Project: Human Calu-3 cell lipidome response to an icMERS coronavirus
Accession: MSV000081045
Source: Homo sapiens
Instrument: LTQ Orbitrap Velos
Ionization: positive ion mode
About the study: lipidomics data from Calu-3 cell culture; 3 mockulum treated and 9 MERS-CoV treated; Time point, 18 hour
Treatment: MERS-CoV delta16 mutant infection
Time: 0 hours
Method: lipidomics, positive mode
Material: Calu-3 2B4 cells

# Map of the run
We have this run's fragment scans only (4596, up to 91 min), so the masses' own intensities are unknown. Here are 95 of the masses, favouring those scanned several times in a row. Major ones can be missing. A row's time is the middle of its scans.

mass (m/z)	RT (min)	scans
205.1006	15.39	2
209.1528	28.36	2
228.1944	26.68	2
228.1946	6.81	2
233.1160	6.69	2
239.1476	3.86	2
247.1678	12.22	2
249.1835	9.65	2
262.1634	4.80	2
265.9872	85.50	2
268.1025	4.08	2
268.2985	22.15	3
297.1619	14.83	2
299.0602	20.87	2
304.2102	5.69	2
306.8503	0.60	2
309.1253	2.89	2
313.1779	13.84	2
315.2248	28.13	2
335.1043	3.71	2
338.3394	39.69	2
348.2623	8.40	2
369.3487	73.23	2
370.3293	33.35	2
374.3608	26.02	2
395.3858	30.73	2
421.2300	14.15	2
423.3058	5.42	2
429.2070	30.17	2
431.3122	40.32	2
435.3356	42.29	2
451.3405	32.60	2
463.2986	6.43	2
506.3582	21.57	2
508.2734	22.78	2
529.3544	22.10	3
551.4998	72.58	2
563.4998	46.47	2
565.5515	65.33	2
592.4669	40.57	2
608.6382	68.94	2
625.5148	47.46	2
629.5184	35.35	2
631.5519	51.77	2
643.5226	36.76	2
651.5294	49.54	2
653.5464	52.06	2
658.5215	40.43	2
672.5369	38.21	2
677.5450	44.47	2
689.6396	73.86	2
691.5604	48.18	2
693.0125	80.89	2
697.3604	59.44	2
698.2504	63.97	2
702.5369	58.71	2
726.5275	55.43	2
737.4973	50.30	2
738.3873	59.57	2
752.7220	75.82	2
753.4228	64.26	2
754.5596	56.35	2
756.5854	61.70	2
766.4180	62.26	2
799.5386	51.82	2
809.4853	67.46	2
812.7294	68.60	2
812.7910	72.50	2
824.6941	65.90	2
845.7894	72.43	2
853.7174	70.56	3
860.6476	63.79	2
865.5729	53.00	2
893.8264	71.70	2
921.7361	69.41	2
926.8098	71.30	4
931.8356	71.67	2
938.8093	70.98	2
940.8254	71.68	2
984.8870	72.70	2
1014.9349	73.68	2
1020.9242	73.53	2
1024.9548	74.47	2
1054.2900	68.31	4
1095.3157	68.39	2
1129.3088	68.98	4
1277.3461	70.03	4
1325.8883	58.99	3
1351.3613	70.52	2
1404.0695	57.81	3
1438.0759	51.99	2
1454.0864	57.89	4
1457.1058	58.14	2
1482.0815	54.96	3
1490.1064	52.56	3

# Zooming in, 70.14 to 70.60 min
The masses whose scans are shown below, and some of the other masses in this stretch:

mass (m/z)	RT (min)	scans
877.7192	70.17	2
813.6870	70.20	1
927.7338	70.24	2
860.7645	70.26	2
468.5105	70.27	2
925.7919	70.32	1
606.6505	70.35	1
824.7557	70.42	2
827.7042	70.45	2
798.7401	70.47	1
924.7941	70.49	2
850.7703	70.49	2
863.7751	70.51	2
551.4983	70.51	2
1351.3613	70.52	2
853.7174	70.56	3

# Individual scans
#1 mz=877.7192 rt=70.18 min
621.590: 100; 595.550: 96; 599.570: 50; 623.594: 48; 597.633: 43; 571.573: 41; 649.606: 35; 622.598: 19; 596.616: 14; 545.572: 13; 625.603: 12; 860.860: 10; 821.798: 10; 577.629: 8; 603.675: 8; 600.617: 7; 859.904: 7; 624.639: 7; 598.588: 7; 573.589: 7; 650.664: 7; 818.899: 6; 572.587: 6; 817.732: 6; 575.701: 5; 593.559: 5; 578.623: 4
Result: C55H98NaO6+; most likely C55H98O6 as [M+Na]+. No structure assigned. Likely class: Glycerolipids. A better scan would help confirm this.

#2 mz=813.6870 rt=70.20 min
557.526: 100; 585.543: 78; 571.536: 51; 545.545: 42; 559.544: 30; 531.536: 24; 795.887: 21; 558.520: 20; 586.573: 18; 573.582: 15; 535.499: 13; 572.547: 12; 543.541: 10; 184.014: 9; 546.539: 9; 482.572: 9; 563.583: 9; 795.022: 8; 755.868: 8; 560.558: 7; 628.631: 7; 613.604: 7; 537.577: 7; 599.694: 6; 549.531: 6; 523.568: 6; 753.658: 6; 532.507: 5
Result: Tentative composition C50H94NaO6+. Another ion of the same compound would help confirm this.

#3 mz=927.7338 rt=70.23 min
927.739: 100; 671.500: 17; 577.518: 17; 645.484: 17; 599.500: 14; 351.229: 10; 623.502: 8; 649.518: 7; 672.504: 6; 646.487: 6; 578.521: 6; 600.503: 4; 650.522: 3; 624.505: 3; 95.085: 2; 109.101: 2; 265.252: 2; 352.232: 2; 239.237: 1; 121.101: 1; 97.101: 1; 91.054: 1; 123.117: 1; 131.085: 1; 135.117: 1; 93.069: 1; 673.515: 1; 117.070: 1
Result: Tentative composition C59H100NaO6+.

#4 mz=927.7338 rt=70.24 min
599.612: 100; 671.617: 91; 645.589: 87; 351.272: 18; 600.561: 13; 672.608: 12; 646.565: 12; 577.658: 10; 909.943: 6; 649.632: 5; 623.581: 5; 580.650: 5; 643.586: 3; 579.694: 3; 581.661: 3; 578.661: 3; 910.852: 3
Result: Tentative composition C59H100NaO6+.

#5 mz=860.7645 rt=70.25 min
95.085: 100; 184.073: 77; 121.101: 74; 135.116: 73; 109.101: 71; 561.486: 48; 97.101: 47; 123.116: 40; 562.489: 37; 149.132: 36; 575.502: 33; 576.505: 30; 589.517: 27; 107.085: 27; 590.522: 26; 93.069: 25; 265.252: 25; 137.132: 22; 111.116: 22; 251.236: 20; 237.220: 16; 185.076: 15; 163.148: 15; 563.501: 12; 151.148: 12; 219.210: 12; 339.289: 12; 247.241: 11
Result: triacylglycerol; TG 51:3; C54H98O6; [M+NH4]+.

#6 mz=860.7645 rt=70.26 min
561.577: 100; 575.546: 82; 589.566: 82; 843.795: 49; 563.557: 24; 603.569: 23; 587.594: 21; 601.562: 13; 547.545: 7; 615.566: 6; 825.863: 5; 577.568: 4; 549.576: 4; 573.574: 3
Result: Tentative composition C54H102NO6+.

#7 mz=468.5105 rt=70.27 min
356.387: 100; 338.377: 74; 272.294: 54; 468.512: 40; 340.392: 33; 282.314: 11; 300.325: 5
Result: C31H66NO+; most likely C31H66NO as [M]+. No structure assigned. Likely class: Organonitrogen compounds.

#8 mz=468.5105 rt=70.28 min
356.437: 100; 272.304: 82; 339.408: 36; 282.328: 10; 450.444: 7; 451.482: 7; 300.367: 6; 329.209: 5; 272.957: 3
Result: Ion formula C31H66NO+; adduct and structure open. A better scan would help confirm this. Some main peaks are unassigned, so the spectrum may be mixed.

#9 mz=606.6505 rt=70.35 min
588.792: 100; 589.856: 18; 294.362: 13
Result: Likely inorganic or metal-containing ion. A better scan would help confirm this.

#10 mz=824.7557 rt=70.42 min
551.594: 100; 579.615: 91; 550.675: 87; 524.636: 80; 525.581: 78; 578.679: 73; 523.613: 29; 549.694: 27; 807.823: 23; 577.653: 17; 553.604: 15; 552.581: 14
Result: Tentative composition C51H100NO6+. What was isolated is the M+2 isotope of that ion.

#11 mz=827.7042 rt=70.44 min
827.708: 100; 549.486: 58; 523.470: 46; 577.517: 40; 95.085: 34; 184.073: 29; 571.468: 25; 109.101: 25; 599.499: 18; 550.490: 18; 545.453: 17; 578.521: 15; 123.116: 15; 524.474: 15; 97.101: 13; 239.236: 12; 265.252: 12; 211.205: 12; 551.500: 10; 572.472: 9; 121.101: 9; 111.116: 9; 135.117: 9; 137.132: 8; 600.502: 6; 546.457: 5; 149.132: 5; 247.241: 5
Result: Small ions: 123.116 C9H15+, 121.101 C9H13+, 109.101 C8H13+, 97.101 C7H13+, 95.085 C7H11+.

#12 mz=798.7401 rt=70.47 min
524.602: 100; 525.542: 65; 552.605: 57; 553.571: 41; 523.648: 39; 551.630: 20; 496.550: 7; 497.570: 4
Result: Tentative composition C49H98NO6+. What was isolated is the M+2 isotope of that ion.

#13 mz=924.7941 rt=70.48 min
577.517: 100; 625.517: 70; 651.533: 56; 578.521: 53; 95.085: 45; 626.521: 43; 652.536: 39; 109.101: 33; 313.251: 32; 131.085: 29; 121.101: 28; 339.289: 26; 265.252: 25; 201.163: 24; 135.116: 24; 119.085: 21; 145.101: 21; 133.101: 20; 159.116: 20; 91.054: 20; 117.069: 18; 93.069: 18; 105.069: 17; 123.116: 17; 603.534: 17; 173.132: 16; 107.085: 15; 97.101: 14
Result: Level 3: TG 56:6 | C59H102O6 | [M+NH4]+.

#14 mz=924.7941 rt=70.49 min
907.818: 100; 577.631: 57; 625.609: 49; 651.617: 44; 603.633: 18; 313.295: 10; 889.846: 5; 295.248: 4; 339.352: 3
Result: Tentative composition C59H106NO6+.

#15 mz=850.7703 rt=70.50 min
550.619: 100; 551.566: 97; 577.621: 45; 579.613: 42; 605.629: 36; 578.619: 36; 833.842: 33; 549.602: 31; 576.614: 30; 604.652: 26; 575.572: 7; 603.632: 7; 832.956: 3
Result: Tentative composition C53H102NO6+. What was isolated is the M+2 isotope of that ion.

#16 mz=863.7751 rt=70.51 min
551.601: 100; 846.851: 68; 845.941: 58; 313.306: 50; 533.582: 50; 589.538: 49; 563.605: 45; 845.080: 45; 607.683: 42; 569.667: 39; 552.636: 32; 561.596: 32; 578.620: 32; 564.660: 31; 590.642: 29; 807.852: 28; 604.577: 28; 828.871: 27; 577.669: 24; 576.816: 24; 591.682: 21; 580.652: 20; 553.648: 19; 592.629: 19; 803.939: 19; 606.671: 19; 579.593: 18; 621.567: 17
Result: Tentative composition C53H103N2O6+. Another ion of the same compound would help confirm this.

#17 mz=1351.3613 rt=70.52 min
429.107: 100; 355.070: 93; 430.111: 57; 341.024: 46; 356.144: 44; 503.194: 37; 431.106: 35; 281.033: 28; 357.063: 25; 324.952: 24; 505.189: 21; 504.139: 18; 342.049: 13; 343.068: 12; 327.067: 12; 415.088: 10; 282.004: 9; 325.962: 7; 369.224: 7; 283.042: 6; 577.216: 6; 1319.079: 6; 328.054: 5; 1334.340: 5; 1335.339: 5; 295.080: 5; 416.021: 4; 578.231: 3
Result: Likely siloxane background ion. A better scan would help confirm this.

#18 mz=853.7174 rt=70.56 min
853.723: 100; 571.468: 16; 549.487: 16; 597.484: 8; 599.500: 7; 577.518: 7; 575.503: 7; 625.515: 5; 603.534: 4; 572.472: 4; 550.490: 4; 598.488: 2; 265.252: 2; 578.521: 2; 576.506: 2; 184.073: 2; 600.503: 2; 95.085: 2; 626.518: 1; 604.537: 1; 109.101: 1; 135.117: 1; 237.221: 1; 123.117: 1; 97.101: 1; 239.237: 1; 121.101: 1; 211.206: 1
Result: Tentative composition C53H98NaO6+.

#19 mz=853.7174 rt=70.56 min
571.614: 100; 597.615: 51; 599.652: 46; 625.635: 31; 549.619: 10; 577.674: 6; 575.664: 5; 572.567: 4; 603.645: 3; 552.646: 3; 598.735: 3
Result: Tentative composition C53H98NaO6+.

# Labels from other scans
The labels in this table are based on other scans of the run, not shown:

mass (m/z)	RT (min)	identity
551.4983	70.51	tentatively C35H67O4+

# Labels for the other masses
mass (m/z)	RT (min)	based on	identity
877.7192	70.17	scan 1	probably C55H98O6 [M+Na]+
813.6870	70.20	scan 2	tentatively C50H94NaO6+
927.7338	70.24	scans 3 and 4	tentatively C59H100NaO6+
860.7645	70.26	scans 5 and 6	TG 51:3, C54H98O6 [M+NH4]+
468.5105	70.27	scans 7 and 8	probably C31H66NO [M]+
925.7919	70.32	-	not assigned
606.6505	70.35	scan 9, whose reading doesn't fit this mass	not assigned
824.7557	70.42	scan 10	perhaps an isotope peak of C51H100NO6+
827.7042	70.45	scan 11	not assigned
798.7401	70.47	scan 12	perhaps an isotope peak of C49H98NO6+
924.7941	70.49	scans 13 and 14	TG 56:6, C59H102O6 [M+NH4]+
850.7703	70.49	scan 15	perhaps an isotope peak of C53H102NO6+
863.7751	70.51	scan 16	tentatively C53H103N2O6+
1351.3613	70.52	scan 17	probably a siloxane background ion
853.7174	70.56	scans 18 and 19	tentatively C53H98NaO6+